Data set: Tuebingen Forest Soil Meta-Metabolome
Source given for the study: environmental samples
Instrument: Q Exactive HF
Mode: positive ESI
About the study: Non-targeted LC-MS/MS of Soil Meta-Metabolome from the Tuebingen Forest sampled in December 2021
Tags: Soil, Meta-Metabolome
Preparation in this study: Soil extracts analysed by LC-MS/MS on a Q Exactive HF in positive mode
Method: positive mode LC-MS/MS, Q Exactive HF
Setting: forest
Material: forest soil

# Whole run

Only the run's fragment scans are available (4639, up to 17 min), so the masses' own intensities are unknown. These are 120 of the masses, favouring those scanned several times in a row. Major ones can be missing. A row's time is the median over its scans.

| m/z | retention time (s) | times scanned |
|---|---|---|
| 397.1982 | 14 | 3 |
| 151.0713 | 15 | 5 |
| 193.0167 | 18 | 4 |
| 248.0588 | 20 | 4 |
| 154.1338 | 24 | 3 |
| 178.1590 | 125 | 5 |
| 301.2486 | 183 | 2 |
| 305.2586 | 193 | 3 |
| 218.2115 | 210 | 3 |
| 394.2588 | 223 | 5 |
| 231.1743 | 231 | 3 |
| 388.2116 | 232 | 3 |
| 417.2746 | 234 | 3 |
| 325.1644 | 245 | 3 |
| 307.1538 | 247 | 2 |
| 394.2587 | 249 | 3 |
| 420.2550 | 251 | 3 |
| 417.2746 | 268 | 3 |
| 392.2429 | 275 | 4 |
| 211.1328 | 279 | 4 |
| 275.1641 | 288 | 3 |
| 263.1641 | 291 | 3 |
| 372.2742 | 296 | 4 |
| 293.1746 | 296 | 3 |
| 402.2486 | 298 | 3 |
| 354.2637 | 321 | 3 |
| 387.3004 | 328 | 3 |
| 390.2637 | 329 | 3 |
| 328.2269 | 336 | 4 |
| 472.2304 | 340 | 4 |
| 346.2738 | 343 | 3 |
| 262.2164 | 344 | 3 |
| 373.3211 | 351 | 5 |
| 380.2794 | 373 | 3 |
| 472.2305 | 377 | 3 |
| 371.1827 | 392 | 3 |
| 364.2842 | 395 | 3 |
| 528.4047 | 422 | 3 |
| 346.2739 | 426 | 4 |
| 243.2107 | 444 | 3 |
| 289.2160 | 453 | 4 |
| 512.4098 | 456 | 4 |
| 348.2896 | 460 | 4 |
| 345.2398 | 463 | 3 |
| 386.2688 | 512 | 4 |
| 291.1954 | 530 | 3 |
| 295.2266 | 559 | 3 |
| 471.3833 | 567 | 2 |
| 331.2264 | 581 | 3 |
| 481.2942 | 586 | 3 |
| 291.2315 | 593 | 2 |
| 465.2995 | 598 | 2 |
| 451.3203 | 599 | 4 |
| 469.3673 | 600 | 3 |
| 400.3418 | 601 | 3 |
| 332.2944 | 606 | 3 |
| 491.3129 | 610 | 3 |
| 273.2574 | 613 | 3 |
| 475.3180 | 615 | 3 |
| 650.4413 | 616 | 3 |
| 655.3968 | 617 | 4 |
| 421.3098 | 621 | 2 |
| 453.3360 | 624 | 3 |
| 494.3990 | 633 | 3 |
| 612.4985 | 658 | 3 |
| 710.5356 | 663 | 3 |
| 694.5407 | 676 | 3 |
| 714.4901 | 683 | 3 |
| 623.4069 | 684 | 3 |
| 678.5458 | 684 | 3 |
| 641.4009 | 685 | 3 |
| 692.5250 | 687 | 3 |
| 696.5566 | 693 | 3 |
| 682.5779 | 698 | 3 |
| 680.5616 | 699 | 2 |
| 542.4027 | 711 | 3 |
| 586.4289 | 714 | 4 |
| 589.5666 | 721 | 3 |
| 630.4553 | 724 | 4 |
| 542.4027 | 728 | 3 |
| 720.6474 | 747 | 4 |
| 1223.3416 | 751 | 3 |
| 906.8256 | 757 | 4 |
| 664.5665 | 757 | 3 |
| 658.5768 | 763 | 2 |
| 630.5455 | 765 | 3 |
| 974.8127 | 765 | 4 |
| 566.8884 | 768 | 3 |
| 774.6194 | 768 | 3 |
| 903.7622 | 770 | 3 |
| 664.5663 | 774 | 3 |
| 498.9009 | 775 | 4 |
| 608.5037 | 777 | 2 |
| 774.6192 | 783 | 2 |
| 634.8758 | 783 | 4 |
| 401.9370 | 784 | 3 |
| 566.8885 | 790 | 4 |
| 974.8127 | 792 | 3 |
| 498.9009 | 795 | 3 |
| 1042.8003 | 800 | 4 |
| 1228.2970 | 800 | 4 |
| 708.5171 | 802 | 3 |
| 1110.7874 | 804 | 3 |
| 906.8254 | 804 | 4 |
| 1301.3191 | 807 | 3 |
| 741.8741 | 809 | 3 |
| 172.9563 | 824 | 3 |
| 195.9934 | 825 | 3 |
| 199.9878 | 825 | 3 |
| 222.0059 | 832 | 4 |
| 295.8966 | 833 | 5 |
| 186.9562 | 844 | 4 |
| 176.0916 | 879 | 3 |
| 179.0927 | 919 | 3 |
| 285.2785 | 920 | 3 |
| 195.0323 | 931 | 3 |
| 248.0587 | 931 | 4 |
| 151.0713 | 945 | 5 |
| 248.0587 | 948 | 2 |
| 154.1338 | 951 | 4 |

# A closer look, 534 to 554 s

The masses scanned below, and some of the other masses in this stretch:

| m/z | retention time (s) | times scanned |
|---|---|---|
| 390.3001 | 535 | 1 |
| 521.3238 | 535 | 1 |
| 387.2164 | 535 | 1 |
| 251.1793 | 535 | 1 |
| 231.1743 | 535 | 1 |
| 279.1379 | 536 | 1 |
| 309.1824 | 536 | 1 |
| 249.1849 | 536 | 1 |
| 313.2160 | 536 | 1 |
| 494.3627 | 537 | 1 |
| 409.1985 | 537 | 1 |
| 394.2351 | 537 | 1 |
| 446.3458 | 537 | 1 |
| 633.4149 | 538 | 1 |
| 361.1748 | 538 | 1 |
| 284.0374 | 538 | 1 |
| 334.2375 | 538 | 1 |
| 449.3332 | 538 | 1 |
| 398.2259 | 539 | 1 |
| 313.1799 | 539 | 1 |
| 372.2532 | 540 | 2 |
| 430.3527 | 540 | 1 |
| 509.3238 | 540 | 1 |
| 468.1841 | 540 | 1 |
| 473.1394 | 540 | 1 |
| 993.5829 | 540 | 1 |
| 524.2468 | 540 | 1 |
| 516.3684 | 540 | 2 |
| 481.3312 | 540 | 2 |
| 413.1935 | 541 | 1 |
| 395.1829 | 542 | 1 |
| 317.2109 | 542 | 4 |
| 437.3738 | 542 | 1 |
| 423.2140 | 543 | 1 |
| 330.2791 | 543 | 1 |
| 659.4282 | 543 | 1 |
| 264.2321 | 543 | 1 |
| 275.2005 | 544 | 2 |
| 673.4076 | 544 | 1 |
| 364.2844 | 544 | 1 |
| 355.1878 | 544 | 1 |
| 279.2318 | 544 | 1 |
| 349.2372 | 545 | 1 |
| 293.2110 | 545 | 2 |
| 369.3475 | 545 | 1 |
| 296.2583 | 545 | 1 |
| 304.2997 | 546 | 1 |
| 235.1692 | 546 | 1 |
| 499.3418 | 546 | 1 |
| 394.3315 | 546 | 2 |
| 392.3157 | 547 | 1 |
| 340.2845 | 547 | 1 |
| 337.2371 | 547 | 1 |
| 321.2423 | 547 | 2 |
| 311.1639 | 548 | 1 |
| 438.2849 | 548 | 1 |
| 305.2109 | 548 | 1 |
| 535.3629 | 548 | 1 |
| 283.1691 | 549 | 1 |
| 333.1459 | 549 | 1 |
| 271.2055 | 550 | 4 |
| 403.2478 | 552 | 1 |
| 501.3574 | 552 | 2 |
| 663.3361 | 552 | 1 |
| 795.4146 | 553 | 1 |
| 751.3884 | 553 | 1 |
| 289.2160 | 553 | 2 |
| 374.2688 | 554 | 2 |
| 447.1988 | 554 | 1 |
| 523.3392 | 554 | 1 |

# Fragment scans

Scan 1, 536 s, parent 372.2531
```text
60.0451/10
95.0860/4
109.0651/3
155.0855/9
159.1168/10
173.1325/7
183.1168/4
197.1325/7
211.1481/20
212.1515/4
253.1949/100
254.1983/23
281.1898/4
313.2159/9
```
The ion is C23H34NO3+. Confidence 0.93. Likely class: Prenol lipids.
Fragment ions:
60.0451 C2H6NO+
155.0855 C12H11+
197.1325 C15H17+
211.1481 C16H19+
253.1949 C19H25+
313.2159 C21H29O2+ (loss of C2H5NO)

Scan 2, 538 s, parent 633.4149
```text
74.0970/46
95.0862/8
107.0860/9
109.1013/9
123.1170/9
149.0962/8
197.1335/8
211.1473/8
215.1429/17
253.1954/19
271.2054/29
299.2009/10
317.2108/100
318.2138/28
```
The ion is C40H57O6+. Confidence 0.98. Likely class: Prenol lipids.
Fragment ions:
95.0862 C7H11+
107.0860 C8H11+
109.1013 C8H13+
149.0962 C10H13O+
197.1335 C15H17+
215.1429 C15H19O+
253.1954 C19H25+
271.2054 C19H27O+
299.2009 C20H27O2+
317.2108 C20H29O3+

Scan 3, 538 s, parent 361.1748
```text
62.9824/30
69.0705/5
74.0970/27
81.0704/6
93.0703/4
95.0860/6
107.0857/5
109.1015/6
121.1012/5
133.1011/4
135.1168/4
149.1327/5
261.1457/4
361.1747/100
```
Small ions: 149.1327 C11H17+, 109.1015 C8H13+, 107.0857 C8H11+, 95.0860 C7H11+, 93.0703 C7H9+, 81.0704 C6H9+, 74.0970 C4H12N+.

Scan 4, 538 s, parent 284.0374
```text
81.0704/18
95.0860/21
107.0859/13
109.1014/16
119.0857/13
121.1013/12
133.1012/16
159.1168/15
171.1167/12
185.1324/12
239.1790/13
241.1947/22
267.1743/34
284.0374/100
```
Small ions: 81.0704 C6H9+.

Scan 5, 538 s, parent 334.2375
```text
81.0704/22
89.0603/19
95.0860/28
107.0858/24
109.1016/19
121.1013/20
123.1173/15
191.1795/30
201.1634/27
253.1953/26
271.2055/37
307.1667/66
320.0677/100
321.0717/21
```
Likely formula C20H28O3 ([M+NH4]+, ion C20H32NO3+). Confidence 0.72.
Fragment ions:
81.0704 C6H9+
95.0860 C7H11+
107.0858 C8H11+
109.1016 C8H13+
191.1795 C14H23+
201.1634 C15H21+
253.1953 C19H25+
271.2055 C19H27O+ (loss of CH5NO2)

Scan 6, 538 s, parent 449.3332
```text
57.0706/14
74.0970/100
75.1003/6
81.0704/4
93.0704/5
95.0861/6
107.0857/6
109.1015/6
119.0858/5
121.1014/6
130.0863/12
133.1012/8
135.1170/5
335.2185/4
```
Small ions: 130.0863 C6H12NO2+, 109.1015 C8H13+, 107.0857 C8H11+, 95.0861 C7H11+, 74.0970 C4H12N+. Formula candidates: C21H45N4O6+, score 0.37.

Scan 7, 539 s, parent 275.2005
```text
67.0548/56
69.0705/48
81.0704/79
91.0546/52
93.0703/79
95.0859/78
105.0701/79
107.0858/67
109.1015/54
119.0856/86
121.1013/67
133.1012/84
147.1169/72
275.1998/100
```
The ion is C18H27O2+. Confidence 1.00. Likely class: Fatty Acyls.
Fragment ions:
67.0548 C5H7+
69.0705 C5H9+
81.0704 C6H9+
91.0546 C7H7+
93.0703 C7H9+
95.0859 C7H11+
105.0701 C8H9+
107.0858 C8H11+
109.1015 C8H13+
119.0856 C9H11+
275.1998 precursor

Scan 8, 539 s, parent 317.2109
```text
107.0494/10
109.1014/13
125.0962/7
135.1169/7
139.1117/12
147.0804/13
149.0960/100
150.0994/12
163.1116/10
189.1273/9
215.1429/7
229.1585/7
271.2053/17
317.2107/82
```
The ion is C20H29O3+. Confidence 1.00. Likely class: Prenol lipids.
Fragment ions:
107.0494 C7H7O+
109.1014 C8H13+
125.0962 C8H13O+
139.1117 C9H15O+
147.0804 C10H11O+
149.0960 C10H13O+
163.1116 C11H15O+
189.1273 C13H17O+
215.1429 C15H19O+
229.1585 C16H21O+ (loss of C4H8O2)
271.2053 C19H27O+ (loss of CH2O2)
317.2107 precursor

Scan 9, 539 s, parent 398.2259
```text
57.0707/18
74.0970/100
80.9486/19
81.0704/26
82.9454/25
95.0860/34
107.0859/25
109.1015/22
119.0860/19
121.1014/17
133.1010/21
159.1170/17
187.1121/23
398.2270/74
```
Small ions: 119.0860 C9H11+, 109.1015 C8H13+, 107.0859 C8H11+, 95.0860 C7H11+, 81.0704 C6H9+.

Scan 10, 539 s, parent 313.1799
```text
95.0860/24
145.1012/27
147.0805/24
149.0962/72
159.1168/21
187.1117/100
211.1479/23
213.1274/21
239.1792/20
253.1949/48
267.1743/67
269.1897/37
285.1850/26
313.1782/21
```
The ion is C20H25O3+. Confidence 0.99.
Fragment ions:
95.0860 C7H11+
147.0805 C10H11O+
149.0962 C10H13O+
187.1117 C13H15O+
211.1479 C16H19+
213.1274 C15H17O+
239.1792 C18H23+ (loss of C2H2O3)
267.1743 C19H23O+ (loss of CH2O2)
269.1897 C19H25O+ (loss of CO2)
285.1850 C19H25O2+ (loss of CO)
313.1782 precursor

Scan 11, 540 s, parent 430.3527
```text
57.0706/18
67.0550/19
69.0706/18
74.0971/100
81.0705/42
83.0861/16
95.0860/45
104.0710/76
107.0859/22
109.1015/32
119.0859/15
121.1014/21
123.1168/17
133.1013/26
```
Likely formula C24H47NO5 ([M+H]+, ion C24H48NO5+). A better scan would help confirm this. Confidence 0.86.
Fragment ions:
57.0706 C4H9+
67.0550 C5H7+
69.0706 C5H9+
74.0971 C4H12N+
81.0705 C6H9+
83.0861 C6H11+
95.0860 C7H11+
104.0710 C4H10NO2+
107.0859 C8H11+
109.1015 C8H13+
119.0859 C9H11+

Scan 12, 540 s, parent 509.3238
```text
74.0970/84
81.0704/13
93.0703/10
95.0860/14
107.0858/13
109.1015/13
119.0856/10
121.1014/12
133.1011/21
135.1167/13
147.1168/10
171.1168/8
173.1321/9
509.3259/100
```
Small ions: 171.1168 C13H15+, 119.0856 C9H11+, 109.1015 C8H13+, 107.0858 C8H11+, 95.0860 C7H11+, 93.0703 C7H9+, 81.0704 C6H9+, 74.0970 C4H12N+.

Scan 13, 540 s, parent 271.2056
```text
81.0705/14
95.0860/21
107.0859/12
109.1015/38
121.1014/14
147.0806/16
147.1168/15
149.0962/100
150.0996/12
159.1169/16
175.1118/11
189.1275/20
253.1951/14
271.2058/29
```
The ion is C19H27O+. Confidence 1.00.
Fragment ions:
81.0705 C6H9+
95.0860 C7H11+
107.0859 C8H11+
109.1015 C8H13+
147.0806 C10H11O+
149.0962 C10H13O+
175.1118 C12H15O+ (loss of C7H12)
189.1275 C13H17O+ (loss of C6H10)
253.1951 C19H25+ (loss of H2O)
271.2058 precursor

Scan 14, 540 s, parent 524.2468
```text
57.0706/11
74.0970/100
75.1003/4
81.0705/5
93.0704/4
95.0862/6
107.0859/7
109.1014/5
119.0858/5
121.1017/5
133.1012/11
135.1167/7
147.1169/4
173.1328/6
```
Small ions: 119.0858 C9H11+, 109.1014 C8H13+, 107.0859 C8H11+.

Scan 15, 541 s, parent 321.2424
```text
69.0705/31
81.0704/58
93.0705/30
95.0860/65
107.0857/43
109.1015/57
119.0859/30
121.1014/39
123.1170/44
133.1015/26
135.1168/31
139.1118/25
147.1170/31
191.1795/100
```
Likely formula C20H32O3 ([M+H]+, ion C20H33O3+). Confidence 0.78.
Fragment ions:
69.0705 C5H9+
81.0704 C6H9+
93.0705 C7H9+
95.0860 C7H11+
107.0857 C8H11+
109.1015 C8H13+
119.0859 C9H11+
139.1118 C9H15O+
191.1795 C14H23+

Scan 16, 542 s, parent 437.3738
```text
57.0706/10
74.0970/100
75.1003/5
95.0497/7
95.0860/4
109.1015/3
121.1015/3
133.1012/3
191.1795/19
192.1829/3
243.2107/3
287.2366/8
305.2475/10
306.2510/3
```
The ion is C26H49N2O3+. Another ion of the same compound would help confirm this. Confidence 0.91.
Fragment ions:
57.0706 C4H9+
74.0970 C4H12N+
95.0497 C6H7O+
95.0860 C7H11+
191.1795 C14H23+
305.2475 C20H33O2+

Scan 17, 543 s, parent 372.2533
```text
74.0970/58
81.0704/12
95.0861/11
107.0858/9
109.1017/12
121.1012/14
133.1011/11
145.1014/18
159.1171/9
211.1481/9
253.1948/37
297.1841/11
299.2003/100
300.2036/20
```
Best ion formula, uncertain: C23H34NO3+. Confidence 0.77.
Fragment ions:
74.0970 C4H12N+
81.0704 C6H9+
95.0861 C7H11+
107.0858 C8H11+
109.1017 C8H13+
211.1481 C16H19+
253.1948 C19H25+
299.2003 C20H27O2+ (loss of C3H7NO)

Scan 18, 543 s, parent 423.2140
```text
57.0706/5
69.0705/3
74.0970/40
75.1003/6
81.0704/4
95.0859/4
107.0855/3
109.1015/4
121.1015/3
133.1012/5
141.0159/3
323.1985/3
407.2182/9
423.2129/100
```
Best ion formula, uncertain: C24H32NaO5+. Another ion of the same compound would help confirm this.

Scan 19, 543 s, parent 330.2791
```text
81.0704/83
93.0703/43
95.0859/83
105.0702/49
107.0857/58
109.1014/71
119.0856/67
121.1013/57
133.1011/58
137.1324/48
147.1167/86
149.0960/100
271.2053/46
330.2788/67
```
The ion is C22H36NO+. Confidence 0.97. Likely class: Prenol lipids.
Fragment ions:
81.0704 C6H9+
93.0703 C7H9+
95.0859 C7H11+
105.0702 C8H9+
107.0857 C8H11+
109.1014 C8H13+
119.0856 C9H11+
137.1324 C10H17+
149.0960 C10H13O+
271.2053 C19H27O+ (loss of C3H9N)
330.2788 precursor

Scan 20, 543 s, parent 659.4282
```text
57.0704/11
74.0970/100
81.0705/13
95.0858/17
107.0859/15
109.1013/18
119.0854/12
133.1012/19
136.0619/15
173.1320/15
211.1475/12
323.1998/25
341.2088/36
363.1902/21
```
Small ions: 136.0619 C5H6N5+, 119.0854 C9H11+, 109.1013 C8H13+, 107.0859 C8H11+, 95.0858 C7H11+, 74.0970 C4H12N+, 57.0704 C4H9+.

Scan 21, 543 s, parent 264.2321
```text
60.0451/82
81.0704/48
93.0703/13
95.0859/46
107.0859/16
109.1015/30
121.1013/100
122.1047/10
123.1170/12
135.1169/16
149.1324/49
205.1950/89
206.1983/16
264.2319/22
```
Likely formula C17H29NO ([M+H]+, ion C17H30NO+). Confidence 0.88.
Fragment ions:
60.0451 C2H6NO+
81.0704 C6H9+
93.0703 C7H9+
95.0859 C7H11+
107.0859 C8H11+
109.1015 C8H13+
149.1324 C11H17+
205.1950 C15H25+ (loss of C2H5NO)
264.2319 precursor

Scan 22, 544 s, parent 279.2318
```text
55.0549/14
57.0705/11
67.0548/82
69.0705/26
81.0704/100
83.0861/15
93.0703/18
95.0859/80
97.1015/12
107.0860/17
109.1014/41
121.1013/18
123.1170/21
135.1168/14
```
The ion is C18H31O2+. Confidence 1.00. Likely class: Fatty Acyls.
Fragment ions:
55.0549 C4H7+
57.0705 C4H9+
67.0548 C5H7+
69.0705 C5H9+
81.0704 C6H9+
83.0861 C6H11+
93.0703 C7H9+
95.0859 C7H11+
97.1015 C7H13+
107.0860 C8H11+
109.1014 C8H13+

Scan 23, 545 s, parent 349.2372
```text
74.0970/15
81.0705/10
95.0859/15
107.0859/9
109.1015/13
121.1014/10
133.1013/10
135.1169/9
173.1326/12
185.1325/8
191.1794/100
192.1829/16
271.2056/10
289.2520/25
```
Likely formula C21H32O4 ([M+H]+, ion C21H33O4+). Confidence 0.91.
Fragment ions:
81.0705 C6H9+
95.0859 C7H11+
107.0859 C8H11+
109.1015 C8H13+
185.1325 C14H17+
191.1794 C14H23+
271.2056 C19H27O+ (loss of C2H6O3)

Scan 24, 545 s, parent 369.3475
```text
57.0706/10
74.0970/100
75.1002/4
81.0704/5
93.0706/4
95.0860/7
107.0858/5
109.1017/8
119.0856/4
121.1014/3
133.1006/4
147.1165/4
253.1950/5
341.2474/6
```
The ion is C22H45N2O2+. Confidence 0.96.
Fragment ions:
57.0706 C4H9+
74.0970 C4H12N+
81.0704 C6H9+
95.0860 C7H11+
107.0858 C8H11+
109.1017 C8H13+

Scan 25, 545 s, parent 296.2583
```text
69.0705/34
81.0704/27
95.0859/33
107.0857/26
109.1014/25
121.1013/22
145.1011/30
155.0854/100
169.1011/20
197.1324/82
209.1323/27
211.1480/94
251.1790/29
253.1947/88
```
The ion is C18H34NO2+. A better scan would help confirm this.

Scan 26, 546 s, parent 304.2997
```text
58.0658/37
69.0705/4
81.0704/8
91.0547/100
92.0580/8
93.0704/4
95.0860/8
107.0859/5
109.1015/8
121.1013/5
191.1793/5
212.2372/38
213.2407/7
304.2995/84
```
Benzododecinium, CCCCCCCCCCCC[N+](C)(C)Cc1ccccc1 or a close isomer (C21H38N, [M]+). Confidence 0.90. Likely class: Benzene and substituted derivatives.
Fragment ions:
58.0658 C3H8N+
69.0705 C5H9+
81.0704 C6H9+
91.0547 C7H7+
93.0704 C7H9+
95.0860 C7H11+
107.0859 C8H11+
109.1015 C8H13+
191.1793 C14H23+
212.2372 C14H30N+ (loss of C7H8)
304.2995 precursor

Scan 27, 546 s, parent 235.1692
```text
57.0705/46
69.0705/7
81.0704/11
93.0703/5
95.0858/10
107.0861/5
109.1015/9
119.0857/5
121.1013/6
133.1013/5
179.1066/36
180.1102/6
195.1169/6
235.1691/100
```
Likely formula C15H22O2 ([M+H]+, ion C15H23O2+). Confidence 0.96.
Fragment ions:
57.0705 C4H9+
69.0705 C5H9+
81.0704 C6H9+
93.0703 C7H9+
95.0858 C7H11+
107.0861 C8H11+
109.1015 C8H13+
119.0857 C9H11+
179.1066 C11H15O2+ (loss of C4H8)
235.1691 precursor
Structure candidates for C15H22O2 [M+H]+, most likely first:
3,5-Ditert-butyl-4-hydroxybenzaldehyde, CC(C)(C)c1cc(C=O)cc(C(C)(C)C)c1O 0.11
3,5-Di-tert-butylsalicylaldehyde, CC(C)(C)c1cc(C=O)c(O)c(C(C)(C)C)c1 0.11
3,5-Di-tert-butylbenzoic acid, CC(C)(C)c1cc(C(=O)O)cc(C(C)(C)C)c1 0.04
something else 0.74

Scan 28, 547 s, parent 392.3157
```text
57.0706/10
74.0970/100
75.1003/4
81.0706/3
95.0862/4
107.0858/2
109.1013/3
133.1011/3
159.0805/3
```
The ion is C24H42NO3+. Confidence 0.98.
Fragment ions:
57.0706 C4H9+
95.0862 C7H11+

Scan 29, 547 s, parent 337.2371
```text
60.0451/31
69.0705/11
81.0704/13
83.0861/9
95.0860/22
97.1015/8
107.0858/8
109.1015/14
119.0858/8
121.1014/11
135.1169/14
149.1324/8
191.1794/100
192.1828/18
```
Likely formula C20H32O4 ([M+H]+, ion C20H33O4+). Confidence 0.94.
Fragment ions:
69.0705 C5H9+
81.0704 C6H9+
83.0861 C6H11+
95.0860 C7H11+
97.1015 C7H13+
107.0858 C8H11+
109.1015 C8H13+
119.0858 C9H11+
149.1324 C11H17+
191.1794 C14H23+

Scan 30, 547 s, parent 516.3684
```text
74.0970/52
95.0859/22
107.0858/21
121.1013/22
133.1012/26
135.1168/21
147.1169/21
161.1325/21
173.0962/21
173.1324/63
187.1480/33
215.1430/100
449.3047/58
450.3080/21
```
The ion is C31H50NO5+. Confidence 1.00.
Fragment ions:
95.0859 C7H11+
107.0858 C8H11+
161.1325 C12H17+
173.0962 C12H13O+
187.1480 C14H19+
215.1430 C15H19O+
449.3047 C30H41O3+

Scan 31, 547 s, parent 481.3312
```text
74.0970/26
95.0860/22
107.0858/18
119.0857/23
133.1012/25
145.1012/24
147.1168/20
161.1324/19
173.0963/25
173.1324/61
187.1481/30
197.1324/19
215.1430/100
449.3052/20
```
Best ion formula, uncertain: C31H45O4+. Confidence 0.76.
Fragment ions:
95.0860 C7H11+
107.0858 C8H11+
119.0857 C9H11+
161.1324 C12H17+
173.0963 C12H13O+
187.1481 C14H19+
197.1324 C15H17+
215.1430 C15H19O+
449.3052 C30H41O3+ (loss of CH4O)

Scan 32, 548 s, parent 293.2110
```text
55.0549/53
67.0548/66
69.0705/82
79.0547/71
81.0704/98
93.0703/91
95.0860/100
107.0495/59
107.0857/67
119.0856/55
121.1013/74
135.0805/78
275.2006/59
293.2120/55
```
The ion is C18H29O3+. Confidence 1.00. Likely class: Fatty Acyls.
Fragment ions:
55.0549 C4H7+
67.0548 C5H7+
69.0705 C5H9+
79.0547 C6H7+
81.0704 C6H9+
93.0703 C7H9+
95.0860 C7H11+
107.0495 C7H7O+
107.0857 C8H11+
119.0856 C9H11+
135.0805 C9H11O+
275.2006 C18H27O2+ (loss of H2O)
293.2120 precursor

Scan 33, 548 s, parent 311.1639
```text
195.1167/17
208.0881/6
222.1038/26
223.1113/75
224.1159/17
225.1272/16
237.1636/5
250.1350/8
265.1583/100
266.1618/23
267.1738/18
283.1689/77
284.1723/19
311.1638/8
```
The ion is C20H23O3+. Confidence 0.97.
Fragment ions:
195.1167 C15H15+
222.1038 C16H14O+•
223.1113 C16H15O+ (loss of C4H8O2)
225.1272 C16H17O+ (loss of C4H6O2)
237.1636 C18H21+ (loss of C2H2O3)
265.1583 C19H21O+ (loss of CH2O2)
267.1738 C19H23O+ (loss of CO2)
283.1689 C19H23O2+ (loss of CO)
311.1638 precursor

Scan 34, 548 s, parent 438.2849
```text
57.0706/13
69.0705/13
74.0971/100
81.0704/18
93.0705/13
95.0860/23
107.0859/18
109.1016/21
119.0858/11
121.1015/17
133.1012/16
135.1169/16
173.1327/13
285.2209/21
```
The ion is C24H40NO6+. Confidence 0.99. Likely class: Prenol lipids.
Fragment ions:
57.0706 C4H9+
69.0705 C5H9+
81.0704 C6H9+
93.0705 C7H9+
95.0860 C7H11+
107.0859 C8H11+
109.1016 C8H13+
119.0858 C9H11+
285.2209 C20H29O+

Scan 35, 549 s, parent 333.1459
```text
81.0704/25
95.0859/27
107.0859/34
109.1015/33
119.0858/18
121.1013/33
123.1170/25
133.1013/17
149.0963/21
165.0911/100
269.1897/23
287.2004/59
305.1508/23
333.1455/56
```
The ion is C20H22NaO3+. Another ion of the same compound would help confirm this. Confidence 0.95.
Fragment ions:
81.0704 C6H9+
95.0859 C7H11+
107.0859 C8H11+
109.1015 C8H13+
119.0858 C9H11+
149.0963 C10H13O+
165.0911 C10H13O2+
305.1508 C19H22NaO2+ (loss of CO)
333.1455 precursor

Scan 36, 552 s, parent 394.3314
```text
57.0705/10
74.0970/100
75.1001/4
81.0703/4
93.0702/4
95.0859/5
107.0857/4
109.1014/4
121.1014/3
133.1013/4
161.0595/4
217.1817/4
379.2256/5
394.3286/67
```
Formula candidates: C24H44NO3+, score 0.68. Top candidate: [M+H]+ of C24H43NO3. Under C24H44NO3+: peaks explained: 161.0595 C10H9O2+, 109.1014 C8H13+, 95.0859 C7H11+, 81.0703 C6H9+, 74.0970 C4H12N+, 57.0705 C4H9+.

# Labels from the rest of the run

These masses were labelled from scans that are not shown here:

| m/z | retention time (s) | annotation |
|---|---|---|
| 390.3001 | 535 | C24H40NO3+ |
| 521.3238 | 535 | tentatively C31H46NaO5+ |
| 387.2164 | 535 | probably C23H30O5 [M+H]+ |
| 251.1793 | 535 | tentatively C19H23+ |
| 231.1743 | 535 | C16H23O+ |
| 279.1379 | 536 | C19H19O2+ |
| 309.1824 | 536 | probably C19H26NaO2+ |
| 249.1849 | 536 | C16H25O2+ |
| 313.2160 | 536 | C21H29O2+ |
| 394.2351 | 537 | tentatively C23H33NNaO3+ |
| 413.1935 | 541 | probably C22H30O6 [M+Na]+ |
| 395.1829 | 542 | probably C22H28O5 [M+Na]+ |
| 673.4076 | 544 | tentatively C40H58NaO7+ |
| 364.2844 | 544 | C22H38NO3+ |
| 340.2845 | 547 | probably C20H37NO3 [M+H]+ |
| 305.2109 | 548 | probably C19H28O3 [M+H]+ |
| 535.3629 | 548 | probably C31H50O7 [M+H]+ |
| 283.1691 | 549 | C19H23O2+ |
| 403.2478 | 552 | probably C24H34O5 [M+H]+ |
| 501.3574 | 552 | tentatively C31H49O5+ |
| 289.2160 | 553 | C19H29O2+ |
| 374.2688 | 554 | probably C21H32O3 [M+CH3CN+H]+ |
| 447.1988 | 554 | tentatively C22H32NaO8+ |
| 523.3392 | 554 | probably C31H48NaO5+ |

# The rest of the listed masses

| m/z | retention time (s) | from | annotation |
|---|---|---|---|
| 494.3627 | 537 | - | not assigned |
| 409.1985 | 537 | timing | probably [M+Na]+ of the molecule that gives 387.2164 (C23H30O5) |
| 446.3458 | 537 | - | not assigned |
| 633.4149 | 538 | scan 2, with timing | probably [2M+H]+ of the molecule that gives 334.2375 (C20H28O3) |
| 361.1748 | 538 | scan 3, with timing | probably [M+2Na-H]+ of the molecule that gives 334.2375 (C20H28O3) |
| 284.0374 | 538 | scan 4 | not assigned |
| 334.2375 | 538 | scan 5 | probably C20H28O3 [M+NH4]+ |
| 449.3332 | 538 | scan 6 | not assigned |
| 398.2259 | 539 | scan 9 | not assigned |
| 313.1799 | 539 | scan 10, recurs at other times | C20H25O3+ (perhaps background, or a peak's tail) |
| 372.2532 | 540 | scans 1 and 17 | C23H34NO3+ |
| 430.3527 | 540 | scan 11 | probably C24H47NO5 [M+H]+ |
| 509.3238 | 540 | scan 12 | not assigned |
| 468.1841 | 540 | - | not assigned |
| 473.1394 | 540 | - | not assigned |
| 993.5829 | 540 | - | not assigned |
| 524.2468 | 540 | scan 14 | not assigned |
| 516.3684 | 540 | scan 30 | C31H50NO5+ |
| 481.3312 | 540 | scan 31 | tentatively C31H45O4+ |
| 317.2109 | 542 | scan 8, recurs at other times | C20H29O3+ (perhaps background, or a peak's tail) |
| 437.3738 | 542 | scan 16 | probably C26H49N2O3+ |
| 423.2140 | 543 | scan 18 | tentatively C24H32NaO5+ |
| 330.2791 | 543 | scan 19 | C22H36NO+ |
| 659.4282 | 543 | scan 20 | not assigned |
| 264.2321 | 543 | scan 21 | probably C17H29NO [M+H]+ |
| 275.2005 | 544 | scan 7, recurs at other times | C18H27O2+ (perhaps background, or a peak's tail) |
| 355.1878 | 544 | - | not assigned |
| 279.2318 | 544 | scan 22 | C18H31O2+ |
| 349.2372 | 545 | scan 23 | probably C21H32O4 [M+H]+ |
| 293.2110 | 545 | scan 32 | C18H29O3+ |
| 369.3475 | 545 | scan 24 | C22H45N2O2+ |
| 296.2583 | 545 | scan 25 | probably C18H34NO2+ |
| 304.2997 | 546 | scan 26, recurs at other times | Benzododecinium or an isomer, C21H38N [M]+, usually a lab contaminant (perhaps background, or a peak's tail) |
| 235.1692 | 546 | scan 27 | probably C15H22O2 [M+H]+ |
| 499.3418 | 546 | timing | probably [M+H-2H2O]+ of the molecule that gives 535.3629 (C31H50O7) |
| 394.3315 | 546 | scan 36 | not assigned |
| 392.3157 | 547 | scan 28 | C24H42NO3+ |
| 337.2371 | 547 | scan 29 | probably C20H32O4 [M+H]+ |
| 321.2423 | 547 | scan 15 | probably C20H32O3 [M+H]+ |
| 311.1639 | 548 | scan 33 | C20H23O3+ |
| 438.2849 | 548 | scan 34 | C24H40NO6+ |
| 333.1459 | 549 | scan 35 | probably C20H22NaO3+ |
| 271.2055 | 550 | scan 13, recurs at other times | C19H27O+ (perhaps background, or a peak's tail) |
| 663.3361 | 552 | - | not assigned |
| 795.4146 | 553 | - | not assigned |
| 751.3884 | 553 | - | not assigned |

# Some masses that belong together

- At 535 s, 2 masses probably come from one molecule, C23H30O5: 387.2164 [M+H]+ and 409.1985 [M+Na]+.
- At 538 s, 3 masses probably come from one molecule, C20H28O3: 334.2375 [M+NH4]+, 361.1748 [M+2Na-H]+ and 633.4149 [2M+H]+.
- At 548 s, 2 masses probably come from one molecule, C31H50O7: 535.3629 [M+H]+ and 499.3418 [M+H-2H2O]+.